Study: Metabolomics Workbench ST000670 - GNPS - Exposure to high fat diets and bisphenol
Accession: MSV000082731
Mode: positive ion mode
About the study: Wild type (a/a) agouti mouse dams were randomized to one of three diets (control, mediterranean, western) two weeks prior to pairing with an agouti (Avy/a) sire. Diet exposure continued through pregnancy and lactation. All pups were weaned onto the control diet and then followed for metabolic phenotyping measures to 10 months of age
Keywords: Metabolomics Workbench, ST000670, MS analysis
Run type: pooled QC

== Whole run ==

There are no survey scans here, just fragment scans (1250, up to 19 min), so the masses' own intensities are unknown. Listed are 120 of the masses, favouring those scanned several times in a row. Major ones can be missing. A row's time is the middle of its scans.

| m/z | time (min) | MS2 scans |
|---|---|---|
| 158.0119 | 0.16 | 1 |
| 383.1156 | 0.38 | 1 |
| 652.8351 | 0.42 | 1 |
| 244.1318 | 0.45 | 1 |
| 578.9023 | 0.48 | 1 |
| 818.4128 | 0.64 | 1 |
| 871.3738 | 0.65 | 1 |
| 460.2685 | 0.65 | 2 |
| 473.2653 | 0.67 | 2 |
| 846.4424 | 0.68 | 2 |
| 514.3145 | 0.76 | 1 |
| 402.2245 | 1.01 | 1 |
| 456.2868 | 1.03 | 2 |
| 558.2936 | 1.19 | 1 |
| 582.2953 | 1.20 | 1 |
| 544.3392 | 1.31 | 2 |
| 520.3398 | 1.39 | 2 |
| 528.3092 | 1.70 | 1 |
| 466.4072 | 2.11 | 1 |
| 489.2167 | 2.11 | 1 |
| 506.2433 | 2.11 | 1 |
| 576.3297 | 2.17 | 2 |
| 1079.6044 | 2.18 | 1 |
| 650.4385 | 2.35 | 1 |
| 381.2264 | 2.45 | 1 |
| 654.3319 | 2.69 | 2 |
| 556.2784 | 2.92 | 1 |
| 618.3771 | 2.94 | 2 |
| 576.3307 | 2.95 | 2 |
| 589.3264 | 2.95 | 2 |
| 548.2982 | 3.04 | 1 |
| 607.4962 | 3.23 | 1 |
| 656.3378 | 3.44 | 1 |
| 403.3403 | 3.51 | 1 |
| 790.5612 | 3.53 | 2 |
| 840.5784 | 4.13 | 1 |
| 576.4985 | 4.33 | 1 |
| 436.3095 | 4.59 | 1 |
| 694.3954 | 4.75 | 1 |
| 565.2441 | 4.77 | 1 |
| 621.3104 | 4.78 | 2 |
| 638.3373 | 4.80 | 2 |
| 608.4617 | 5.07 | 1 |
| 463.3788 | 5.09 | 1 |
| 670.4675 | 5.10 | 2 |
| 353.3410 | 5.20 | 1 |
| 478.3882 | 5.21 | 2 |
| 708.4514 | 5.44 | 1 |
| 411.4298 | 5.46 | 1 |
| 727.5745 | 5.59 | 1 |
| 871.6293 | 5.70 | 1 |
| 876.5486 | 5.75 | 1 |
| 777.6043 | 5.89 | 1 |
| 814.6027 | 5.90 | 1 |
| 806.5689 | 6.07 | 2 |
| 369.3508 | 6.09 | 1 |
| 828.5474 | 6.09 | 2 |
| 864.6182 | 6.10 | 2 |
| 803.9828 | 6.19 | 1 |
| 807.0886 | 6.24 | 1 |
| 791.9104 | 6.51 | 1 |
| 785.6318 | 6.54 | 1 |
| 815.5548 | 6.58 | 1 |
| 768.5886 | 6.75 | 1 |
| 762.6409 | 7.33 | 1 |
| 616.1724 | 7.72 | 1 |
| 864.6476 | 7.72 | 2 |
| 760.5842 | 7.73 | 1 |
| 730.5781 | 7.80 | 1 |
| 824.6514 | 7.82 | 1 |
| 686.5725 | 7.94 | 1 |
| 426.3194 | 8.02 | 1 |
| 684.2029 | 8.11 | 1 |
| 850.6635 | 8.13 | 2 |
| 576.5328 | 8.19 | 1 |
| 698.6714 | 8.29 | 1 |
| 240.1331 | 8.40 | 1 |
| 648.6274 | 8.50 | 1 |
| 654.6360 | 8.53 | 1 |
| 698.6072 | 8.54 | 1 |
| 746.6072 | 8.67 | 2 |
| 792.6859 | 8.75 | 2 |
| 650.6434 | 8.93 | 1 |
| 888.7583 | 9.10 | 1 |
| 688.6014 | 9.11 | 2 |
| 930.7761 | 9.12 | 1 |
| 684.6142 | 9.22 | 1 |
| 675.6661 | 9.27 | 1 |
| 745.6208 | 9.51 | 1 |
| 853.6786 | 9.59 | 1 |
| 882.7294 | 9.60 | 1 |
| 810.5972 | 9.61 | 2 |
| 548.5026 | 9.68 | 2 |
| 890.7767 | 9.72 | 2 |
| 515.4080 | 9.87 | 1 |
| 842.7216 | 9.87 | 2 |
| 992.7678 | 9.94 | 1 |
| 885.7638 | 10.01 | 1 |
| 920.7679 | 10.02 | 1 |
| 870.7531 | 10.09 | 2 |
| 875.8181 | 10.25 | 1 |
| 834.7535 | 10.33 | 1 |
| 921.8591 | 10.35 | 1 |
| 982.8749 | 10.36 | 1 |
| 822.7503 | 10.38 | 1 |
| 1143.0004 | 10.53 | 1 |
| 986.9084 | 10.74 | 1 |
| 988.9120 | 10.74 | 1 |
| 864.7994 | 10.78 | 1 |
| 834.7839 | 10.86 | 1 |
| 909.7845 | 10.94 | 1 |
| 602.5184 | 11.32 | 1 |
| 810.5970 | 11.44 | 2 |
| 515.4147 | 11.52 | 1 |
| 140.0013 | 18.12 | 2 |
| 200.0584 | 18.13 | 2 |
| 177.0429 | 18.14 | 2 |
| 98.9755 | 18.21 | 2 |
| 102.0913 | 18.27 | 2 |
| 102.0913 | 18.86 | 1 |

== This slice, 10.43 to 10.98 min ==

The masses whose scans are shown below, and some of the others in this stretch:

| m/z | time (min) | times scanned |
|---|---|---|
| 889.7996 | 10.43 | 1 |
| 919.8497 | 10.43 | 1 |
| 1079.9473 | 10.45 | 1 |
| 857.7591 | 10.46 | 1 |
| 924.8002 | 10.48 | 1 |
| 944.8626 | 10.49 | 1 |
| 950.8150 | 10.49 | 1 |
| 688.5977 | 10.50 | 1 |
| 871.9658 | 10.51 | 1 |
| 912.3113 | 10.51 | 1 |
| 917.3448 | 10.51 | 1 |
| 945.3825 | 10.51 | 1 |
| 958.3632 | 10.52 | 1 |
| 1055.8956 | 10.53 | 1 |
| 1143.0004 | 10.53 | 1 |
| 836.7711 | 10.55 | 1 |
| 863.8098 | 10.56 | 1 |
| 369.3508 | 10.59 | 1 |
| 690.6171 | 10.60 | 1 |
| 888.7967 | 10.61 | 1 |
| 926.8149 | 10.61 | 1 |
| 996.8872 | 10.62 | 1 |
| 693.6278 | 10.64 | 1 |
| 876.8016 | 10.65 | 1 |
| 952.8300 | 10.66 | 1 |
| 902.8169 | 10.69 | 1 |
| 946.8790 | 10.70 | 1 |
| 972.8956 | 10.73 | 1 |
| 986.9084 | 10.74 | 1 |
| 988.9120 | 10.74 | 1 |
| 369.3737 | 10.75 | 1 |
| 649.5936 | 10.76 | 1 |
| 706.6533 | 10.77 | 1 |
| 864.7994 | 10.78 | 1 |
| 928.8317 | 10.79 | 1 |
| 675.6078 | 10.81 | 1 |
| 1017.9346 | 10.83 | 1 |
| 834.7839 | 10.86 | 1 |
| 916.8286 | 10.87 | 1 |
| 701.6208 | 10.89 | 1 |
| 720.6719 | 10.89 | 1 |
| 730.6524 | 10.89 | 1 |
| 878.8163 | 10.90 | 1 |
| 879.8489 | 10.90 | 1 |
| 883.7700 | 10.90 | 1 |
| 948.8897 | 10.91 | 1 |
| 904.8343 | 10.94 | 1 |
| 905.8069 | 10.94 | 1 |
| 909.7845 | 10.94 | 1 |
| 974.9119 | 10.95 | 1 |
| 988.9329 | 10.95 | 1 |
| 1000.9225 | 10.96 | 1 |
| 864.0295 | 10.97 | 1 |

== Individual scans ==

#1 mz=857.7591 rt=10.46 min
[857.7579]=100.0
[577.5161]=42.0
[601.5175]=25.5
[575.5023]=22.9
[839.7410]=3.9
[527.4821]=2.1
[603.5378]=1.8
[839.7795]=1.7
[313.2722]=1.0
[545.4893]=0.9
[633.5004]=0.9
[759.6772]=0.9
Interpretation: Best ion formula, uncertain: C55H101O6+.
Peak assignments:
- m/z 527.4821 C36H63O2+
- m/z 575.5023 C37H67O4+
- m/z 577.5161 C37H69O4+
- m/z 601.5175 C39H69O4+
- m/z 857.7579 C55H101O6+ (precursor)

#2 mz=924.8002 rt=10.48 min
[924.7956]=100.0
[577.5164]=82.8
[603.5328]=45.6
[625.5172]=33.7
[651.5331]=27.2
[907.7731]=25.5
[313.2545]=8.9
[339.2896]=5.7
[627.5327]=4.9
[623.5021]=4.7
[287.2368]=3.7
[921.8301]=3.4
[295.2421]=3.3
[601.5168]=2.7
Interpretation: triacylglycerol; TG 56:6; C59H102O6; [M+NH4]+.
Peak assignments:
- m/z 287.2368 C20H31O+
- m/z 339.2896 C21H39O3+
- m/z 577.5164 C37H69O4+
- m/z 603.5328 C39H71O4+
- m/z 623.5021 C41H67O4+
- m/z 625.5172 C41H69O4+
- m/z 627.5327 C41H71O4+
- m/z 651.5331 C43H71O4+
- m/z 907.7731 C59H103O6+
- m/z 924.7956 C59H106NO6+ (precursor)

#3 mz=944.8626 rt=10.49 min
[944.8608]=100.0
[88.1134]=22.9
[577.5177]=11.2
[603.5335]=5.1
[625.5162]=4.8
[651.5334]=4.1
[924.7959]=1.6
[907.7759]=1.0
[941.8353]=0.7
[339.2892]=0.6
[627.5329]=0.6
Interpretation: The ion is C60H114NO6+.

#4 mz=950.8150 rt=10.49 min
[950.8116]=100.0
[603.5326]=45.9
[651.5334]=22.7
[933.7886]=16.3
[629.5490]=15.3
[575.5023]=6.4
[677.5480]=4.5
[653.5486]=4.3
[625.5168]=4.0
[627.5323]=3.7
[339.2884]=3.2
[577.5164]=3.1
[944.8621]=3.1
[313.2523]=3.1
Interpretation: [M+NH4]+ of TG 58:7, C61H104O6 (rule-based lipid annotation).
Peak assignments:
- m/z 313.2523 C22H33O+
- m/z 339.2884 C21H39O3+
- m/z 575.5023 C37H67O4+
- m/z 577.5164 C37H69O4+
- m/z 603.5326 C39H71O4+
- m/z 625.5168 C41H69O4+
- m/z 627.5323 C41H71O4+
- m/z 629.5490 C41H73O4+
- m/z 651.5334 C43H71O4+
- m/z 653.5486 C43H73O4+
- m/z 677.5480 C45H73O4+
- m/z 933.7886 C61H105O6+
- m/z 950.8116 C61H108NO6+ (precursor)

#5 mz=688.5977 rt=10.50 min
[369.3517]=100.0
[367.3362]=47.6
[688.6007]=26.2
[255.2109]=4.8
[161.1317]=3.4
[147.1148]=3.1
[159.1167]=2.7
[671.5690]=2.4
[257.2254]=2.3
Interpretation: Lipid: CE 20:5 (C47H74O2, [M+NH4]+).
Peak assignments:
- m/z 255.2109 C19H27+
- m/z 367.3362 C27H43+
- m/z 369.3517 C27H45+
- m/z 688.6007 C47H78NO2+ (precursor)

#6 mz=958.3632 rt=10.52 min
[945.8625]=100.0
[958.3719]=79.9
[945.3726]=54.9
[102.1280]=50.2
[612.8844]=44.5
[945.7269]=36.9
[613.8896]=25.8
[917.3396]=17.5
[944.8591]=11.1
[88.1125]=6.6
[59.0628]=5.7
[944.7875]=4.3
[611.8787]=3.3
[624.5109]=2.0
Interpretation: Fragments with one fitting formula: 102.1280 C6H16N+, 88.1125 C5H14N+.

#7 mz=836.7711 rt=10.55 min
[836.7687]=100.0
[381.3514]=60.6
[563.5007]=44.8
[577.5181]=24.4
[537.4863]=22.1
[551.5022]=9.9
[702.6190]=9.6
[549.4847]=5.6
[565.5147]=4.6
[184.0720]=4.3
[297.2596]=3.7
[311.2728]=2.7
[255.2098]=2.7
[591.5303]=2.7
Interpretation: [M+NH4]+ of TG 49:1, C52H98O6 (rule-based lipid annotation).
Peak assignments:
- m/z 255.2098 C19H27+
- m/z 311.2728 C23H35+
- m/z 381.3514 C28H45+
- m/z 537.4863 C34H65O4+
- m/z 549.4847 C35H65O4+
- m/z 551.5022 C35H67O4+
- m/z 563.5007 C36H67O4+
- m/z 577.5181 C37H69O4+
- m/z 836.7687 C52H102NO6+ (precursor)

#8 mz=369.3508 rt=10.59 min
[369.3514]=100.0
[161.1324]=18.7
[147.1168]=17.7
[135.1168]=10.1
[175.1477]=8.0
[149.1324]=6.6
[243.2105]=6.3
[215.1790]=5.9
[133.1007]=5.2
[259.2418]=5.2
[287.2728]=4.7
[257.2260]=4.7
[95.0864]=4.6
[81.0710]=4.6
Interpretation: The ion is C27H45+. Class: Steroids and steroid derivatives. May be an in-source fragment.
Peak assignments:
- m/z 95.0864 C7H11+
- m/z 133.1007 C10H13+
- m/z 135.1168 C10H15+
- m/z 147.1168 C11H15+
- m/z 149.1324 C11H17+
- m/z 161.1324 C12H17+
- m/z 175.1477 C13H19+
- m/z 215.1790 C16H23+
- m/z 243.2105 C18H27+
- m/z 257.2260 C19H29+
- m/z 259.2418 C19H31+
- m/z 287.2728 C21H35+
- m/z 369.3514 C27H45+ (precursor)

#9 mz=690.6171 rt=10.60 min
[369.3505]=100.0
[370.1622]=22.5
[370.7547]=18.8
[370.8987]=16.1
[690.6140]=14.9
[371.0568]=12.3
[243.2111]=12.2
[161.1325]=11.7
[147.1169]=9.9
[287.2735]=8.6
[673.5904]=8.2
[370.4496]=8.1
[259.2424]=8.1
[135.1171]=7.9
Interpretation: Fragments are those of a cholesteryl ester. Mass fits CE 20:4, C47H76O2, as [M+NH4]+.
Peak assignments:
- m/z 135.1171 C10H15+
- m/z 147.1169 C11H15+
- m/z 161.1325 C12H17+
- m/z 243.2111 C18H27+
- m/z 259.2424 C19H31+
- m/z 287.2735 C21H35+
- m/z 369.3505 C27H45+
- m/z 673.5904 C47H77O2+
- m/z 690.6140 C47H80NO2+ (precursor)

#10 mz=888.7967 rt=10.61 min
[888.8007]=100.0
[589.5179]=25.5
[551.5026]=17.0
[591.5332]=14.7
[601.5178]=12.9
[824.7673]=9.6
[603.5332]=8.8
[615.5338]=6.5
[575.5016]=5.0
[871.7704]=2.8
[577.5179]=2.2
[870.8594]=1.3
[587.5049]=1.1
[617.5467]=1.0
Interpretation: The ion is C56H106NO6+.
Peak assignments:
- m/z 551.5026 C35H67O4+
- m/z 575.5016 C37H67O4+
- m/z 577.5179 C37H69O4+
- m/z 587.5049 C38H67O4+
- m/z 589.5179 C38H69O4+
- m/z 591.5332 C38H71O4+
- m/z 601.5178 C39H69O4+
- m/z 603.5332 C39H71O4+
- m/z 615.5338 C40H71O4+
- m/z 824.7673 C51H102NO6+
- m/z 871.7704 C56H103O6+
- m/z 888.8007 C56H106NO6+ (precursor)

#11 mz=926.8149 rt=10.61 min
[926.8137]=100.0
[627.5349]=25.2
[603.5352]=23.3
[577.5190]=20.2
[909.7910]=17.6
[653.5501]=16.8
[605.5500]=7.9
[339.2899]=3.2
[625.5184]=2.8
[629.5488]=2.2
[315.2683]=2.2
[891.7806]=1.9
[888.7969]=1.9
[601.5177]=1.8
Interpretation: Level 3: TG 56:5 | C59H104O6 | [M+NH4]+.
Peak assignments:
- m/z 315.2683 C22H35O+
- m/z 339.2899 C21H39O3+
- m/z 577.5190 C37H69O4+
- m/z 601.5177 C39H69O4+
- m/z 603.5352 C39H71O4+
- m/z 605.5500 C39H73O4+
- m/z 625.5184 C41H69O4+
- m/z 627.5349 C41H71O4+
- m/z 629.5488 C41H73O4+
- m/z 653.5501 C43H73O4+
- m/z 888.7969 C56H106NO6+
- m/z 891.7806 C59H103O5+
- m/z 909.7910 C59H105O6+
- m/z 926.8137 C59H108NO6+ (precursor)

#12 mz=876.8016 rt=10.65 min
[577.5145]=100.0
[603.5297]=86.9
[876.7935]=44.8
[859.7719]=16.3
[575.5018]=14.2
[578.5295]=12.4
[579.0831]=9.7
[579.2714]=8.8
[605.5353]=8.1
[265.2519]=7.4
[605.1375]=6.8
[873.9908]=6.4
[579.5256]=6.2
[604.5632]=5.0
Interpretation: triacylglycerol; TG 52:2; C55H102O6; [M+NH4]+.
Peak assignments:
- m/z 265.2519 C18H33O+
- m/z 575.5018 C37H67O4+
- m/z 604.5632 C39H74NO3+
- m/z 859.7719 C55H103O6+
- m/z 876.7935 C55H106NO6+ (precursor)

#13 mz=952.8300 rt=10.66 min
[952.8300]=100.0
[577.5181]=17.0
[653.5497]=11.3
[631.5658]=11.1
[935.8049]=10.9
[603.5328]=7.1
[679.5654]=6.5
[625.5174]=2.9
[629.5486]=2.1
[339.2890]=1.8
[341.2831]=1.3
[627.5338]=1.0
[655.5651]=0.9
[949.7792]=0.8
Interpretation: Level 3: TG 58:6 | C61H106O6 | [M+NH4]+.
Peak assignments:
- m/z 339.2890 C21H39O3+
- m/z 341.2831 C24H37O+
- m/z 577.5181 C37H69O4+
- m/z 603.5328 C39H71O4+
- m/z 625.5174 C41H69O4+
- m/z 627.5338 C41H71O4+
- m/z 629.5486 C41H73O4+
- m/z 631.5658 C41H75O4+
- m/z 653.5497 C43H73O4+
- m/z 655.5651 C43H75O4+
- m/z 679.5654 C45H75O4+
- m/z 935.8049 C61H107O6+
- m/z 952.8300 C61H110NO6+ (precursor)

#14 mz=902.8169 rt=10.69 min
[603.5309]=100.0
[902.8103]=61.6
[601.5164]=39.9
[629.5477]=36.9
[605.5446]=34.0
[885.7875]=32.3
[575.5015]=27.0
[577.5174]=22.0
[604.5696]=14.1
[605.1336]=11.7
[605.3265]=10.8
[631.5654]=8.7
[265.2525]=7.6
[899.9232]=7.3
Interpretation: [M+NH4]+ of TG 54:3, C57H104O6 (rule-based lipid annotation).
Peak assignments:
- m/z 265.2525 C18H33O+
- m/z 575.5015 C37H67O4+
- m/z 577.5174 C37H69O4+
- m/z 601.5164 C39H69O4+
- m/z 629.5477 C41H73O4+
- m/z 631.5654 C41H75O4+
- m/z 885.7875 C57H105O6+
- m/z 902.8103 C57H108NO6+ (precursor)

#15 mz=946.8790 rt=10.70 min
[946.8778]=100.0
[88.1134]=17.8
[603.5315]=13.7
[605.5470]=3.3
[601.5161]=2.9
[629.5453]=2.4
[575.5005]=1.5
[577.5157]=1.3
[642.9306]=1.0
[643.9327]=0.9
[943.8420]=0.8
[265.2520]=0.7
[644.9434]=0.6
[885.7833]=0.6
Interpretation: Best ion formula, uncertain: C60H116NO6+.

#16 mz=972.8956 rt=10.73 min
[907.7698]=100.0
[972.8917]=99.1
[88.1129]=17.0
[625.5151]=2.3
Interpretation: Best ion formula, uncertain: C62H118NO6+. This scan alone may not settle the call.

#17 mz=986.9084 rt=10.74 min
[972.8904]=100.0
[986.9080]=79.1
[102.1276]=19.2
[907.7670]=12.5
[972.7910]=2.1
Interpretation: The ion is C63H120NO6+. This scan alone may not settle the call.
Peak assignments:
- m/z 972.8904 C62H118NO6+
- m/z 986.9080 C63H120NO6+ (precursor)

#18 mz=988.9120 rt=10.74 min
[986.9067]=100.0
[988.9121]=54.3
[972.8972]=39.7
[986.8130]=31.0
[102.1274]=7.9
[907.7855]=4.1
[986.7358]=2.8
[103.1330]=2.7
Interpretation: Best ion formula, uncertain: C63H120NO6+. What was isolated is the M+2 isotope of that ion.

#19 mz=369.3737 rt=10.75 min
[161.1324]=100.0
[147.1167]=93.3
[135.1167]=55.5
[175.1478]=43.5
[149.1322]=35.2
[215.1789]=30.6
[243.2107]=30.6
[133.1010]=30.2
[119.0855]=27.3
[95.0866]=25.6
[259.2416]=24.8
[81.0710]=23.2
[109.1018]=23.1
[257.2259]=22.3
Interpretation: Fragments with one fitting formula: 161.1324 C12H17+, 149.1322 C11H17+, 147.1167 C11H15+, 135.1167 C10H15+, 133.1010 C10H13+, 119.0855 C9H11+, 109.1018 C8H13+. Formula candidates: C24H49O2+ 0.13.

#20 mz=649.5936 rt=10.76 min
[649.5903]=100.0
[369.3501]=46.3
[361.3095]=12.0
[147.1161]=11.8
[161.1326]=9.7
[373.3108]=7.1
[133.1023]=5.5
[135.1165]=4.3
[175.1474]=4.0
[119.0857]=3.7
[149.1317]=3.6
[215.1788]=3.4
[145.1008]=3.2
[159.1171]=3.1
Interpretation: A weak lead: CE 18:2, C45H76O2, [M+H]+.
Peak assignments:
- m/z 119.0857 C9H11+
- m/z 135.1165 C10H15+
- m/z 145.1008 C11H13+
- m/z 147.1161 C11H15+
- m/z 149.1317 C11H17+
- m/z 159.1171 C12H15+
- m/z 161.1326 C12H17+
- m/z 175.1474 C13H19+
- m/z 215.1788 C16H23+
- m/z 361.3095 C24H41O2+
- m/z 369.3501 C27H45+
- m/z 373.3108 C25H41O2+
- m/z 649.5903 C45H77O2+ (precursor)

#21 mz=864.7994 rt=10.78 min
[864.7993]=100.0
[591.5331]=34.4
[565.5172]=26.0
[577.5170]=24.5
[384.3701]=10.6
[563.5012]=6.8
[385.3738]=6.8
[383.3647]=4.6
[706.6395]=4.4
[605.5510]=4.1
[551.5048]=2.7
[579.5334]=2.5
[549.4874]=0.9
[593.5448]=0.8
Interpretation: [M+NH4]+ of TG 51:1, C54H102O6 (rule-based lipid annotation).
Peak assignments:
- m/z 551.5048 C35H67O4+
- m/z 563.5012 C36H67O4+
- m/z 565.5172 C36H69O4+
- m/z 577.5170 C37H69O4+
- m/z 579.5334 C37H71O4+
- m/z 591.5331 C38H71O4+
- m/z 605.5510 C39H73O4+
- m/z 864.7993 C54H106NO6+ (precursor)

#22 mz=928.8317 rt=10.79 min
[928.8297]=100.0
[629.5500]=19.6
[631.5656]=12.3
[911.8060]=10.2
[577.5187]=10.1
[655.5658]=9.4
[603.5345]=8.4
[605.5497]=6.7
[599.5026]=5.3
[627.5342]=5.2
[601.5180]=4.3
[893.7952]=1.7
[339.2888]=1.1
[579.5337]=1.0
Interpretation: triacylglycerol; TG 56:4; C59H106O6; [M+NH4]+.
Peak assignments:
- m/z 339.2888 C21H39O3+
- m/z 577.5187 C37H69O4+
- m/z 579.5337 C37H71O4+
- m/z 599.5026 C39H67O4+
- m/z 601.5180 C39H69O4+
- m/z 603.5345 C39H71O4+
- m/z 605.5497 C39H73O4+
- m/z 627.5342 C41H71O4+
- m/z 629.5500 C41H73O4+
- m/z 631.5656 C41H75O4+
- m/z 655.5658 C43H75O4+
- m/z 893.7952 C59H105O5+
- m/z 911.8060 C59H107O6+
- m/z 928.8297 C59H110NO6+ (precursor)

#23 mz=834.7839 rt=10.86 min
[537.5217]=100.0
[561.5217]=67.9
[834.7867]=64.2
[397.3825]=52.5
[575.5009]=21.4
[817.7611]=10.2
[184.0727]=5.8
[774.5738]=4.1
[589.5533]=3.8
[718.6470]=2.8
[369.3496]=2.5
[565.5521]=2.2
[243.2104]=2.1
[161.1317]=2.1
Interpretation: Best ion formula, uncertain: C53H104NO5+.
Peak assignments:
- m/z 397.3825 C29H49+
- m/z 537.5217 C35H69O3+
- m/z 561.5217 C37H69O3+
- m/z 817.7611 C53H101O5+
- m/z 834.7867 C53H104NO5+ (precursor)

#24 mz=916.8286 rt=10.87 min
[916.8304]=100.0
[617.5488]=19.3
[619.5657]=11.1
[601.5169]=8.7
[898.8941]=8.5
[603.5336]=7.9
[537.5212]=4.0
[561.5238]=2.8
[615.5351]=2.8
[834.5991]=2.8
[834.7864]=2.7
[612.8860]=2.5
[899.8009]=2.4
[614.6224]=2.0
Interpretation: triacylglycerol; TG 55:3; C58H106O6; [M+NH4]+.
Peak assignments:
- m/z 537.5212 C35H69O3+
- m/z 561.5238 C37H69O3+
- m/z 601.5169 C39H69O4+
- m/z 603.5336 C39H71O4+
- m/z 614.6224 C42H80NO+
- m/z 615.5351 C40H71O4+
- m/z 617.5488 C40H73O4+
- m/z 619.5657 C40H75O4+
- m/z 834.7864 C53H104NO5+
- m/z 899.8009 C58H107O6+
- m/z 916.8304 C58H110NO6+ (precursor)

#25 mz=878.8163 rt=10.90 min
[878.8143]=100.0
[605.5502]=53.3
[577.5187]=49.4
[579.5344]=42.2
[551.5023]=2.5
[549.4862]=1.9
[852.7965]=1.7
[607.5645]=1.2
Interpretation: Level 3: TG 52:1 | C55H104O6 | [M+NH4]+.
Peak assignments:
- m/z 551.5023 C35H67O4+
- m/z 577.5187 C37H69O4+
- m/z 579.5344 C37H71O4+
- m/z 605.5502 C39H73O4+
- m/z 878.8143 C55H108NO6+ (precursor)

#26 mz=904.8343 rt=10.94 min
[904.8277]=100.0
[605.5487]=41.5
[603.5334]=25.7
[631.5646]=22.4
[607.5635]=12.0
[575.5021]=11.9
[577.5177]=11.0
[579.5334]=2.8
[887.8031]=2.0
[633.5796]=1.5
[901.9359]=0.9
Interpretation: Lipid: TG 54:2 (C57H106O6, [M+NH4]+).
Peak assignments:
- m/z 575.5021 C37H67O4+
- m/z 577.5177 C37H69O4+
- m/z 579.5334 C37H71O4+
- m/z 603.5334 C39H71O4+
- m/z 605.5487 C39H73O4+
- m/z 607.5635 C39H75O4+
- m/z 631.5646 C41H75O4+
- m/z 887.8031 C57H107O6+
- m/z 904.8277 C57H110NO6+ (precursor)

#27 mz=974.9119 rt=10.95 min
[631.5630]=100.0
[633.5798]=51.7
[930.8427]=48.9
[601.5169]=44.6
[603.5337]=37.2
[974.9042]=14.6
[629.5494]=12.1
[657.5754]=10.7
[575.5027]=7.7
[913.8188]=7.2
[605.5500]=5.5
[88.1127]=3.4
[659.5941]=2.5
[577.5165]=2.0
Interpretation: Best ion formula, uncertain: C62H120NO6+.
Peak assignments:
- m/z 575.5027 C37H67O4+
- m/z 603.5337 C39H71O4+
- m/z 605.5500 C39H73O4+
- m/z 631.5630 C41H75O4+
- m/z 633.5798 C41H77O4+
- m/z 974.9042 C62H120NO6+ (precursor)

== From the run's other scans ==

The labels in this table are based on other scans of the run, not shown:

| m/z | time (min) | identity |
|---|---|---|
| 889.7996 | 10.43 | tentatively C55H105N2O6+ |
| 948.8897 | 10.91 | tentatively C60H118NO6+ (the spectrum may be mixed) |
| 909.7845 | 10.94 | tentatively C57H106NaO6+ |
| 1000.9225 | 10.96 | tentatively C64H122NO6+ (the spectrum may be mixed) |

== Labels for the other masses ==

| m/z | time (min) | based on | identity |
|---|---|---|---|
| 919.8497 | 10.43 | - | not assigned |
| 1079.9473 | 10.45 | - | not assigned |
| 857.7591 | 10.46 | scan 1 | tentatively C55H101O6+ |
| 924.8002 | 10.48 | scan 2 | TG 56:6, C59H102O6 [M+NH4]+ |
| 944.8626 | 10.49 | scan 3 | probably C60H114NO6+ |
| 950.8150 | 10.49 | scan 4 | TG 58:7, C61H104O6 [M+NH4]+ |
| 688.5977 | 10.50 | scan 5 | CE 20:5, C47H74O2 [M+NH4]+ |
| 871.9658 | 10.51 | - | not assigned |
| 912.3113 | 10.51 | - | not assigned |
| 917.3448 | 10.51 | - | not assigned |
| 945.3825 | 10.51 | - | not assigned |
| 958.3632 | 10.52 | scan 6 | not assigned |
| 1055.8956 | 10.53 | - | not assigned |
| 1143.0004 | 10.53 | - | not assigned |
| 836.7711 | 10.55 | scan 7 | TG 49:1, C52H98O6 [M+NH4]+ |
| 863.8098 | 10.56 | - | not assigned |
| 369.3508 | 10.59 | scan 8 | C27H45+ |
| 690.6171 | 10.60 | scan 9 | CE 20:4, C47H76O2 [M+NH4]+ |
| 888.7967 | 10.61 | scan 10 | C56H106NO6+ |
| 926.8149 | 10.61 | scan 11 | TG 56:5, C59H104O6 [M+NH4]+ |
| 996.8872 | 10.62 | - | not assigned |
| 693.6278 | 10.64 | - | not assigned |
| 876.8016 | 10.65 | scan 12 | TG 52:2, C55H102O6 [M+NH4]+ |
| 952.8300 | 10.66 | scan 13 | TG 58:6, C61H106O6 [M+NH4]+ |
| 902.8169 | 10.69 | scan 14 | TG 54:3, C57H104O6 [M+NH4]+ |
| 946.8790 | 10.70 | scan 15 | tentatively C60H116NO6+ |
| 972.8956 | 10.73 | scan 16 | tentatively C62H118NO6+ |
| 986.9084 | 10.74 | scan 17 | probably C63H120NO6+ |
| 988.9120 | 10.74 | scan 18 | perhaps an isotope peak of C63H120NO6+ |
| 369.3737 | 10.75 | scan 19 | not assigned |
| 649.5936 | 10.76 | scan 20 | tentatively CE 18:2, C45H76O2 [M+H]+ |
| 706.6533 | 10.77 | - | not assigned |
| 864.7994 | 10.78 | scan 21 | TG 51:1, C54H102O6 [M+NH4]+ |
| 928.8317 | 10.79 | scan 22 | TG 56:4, C59H106O6 [M+NH4]+ |
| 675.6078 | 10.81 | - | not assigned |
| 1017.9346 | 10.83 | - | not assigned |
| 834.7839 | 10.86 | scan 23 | tentatively C53H104NO5+ |
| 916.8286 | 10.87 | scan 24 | TG 55:3, C58H106O6 [M+NH4]+ |
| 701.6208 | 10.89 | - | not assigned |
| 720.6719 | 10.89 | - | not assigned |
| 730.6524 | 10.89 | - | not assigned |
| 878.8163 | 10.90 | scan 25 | TG 52:1, C55H104O6 [M+NH4]+ |
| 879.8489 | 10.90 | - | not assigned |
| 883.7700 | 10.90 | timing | probably [M+Na]+ of the molecule that gives 878.8163 (TG 52:1) |
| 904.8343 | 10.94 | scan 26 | TG 54:2, C57H106O6 [M+NH4]+ |
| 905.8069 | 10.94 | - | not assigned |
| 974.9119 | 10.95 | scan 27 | tentatively C62H120NO6+ |
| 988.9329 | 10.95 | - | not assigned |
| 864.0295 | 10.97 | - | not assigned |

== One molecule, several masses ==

- At 10.90 min, 2 masses probably come from one molecule, TG 52:1 (C55H104O6): 878.8163 [M+NH4]+ and 883.7700 [M+Na]+.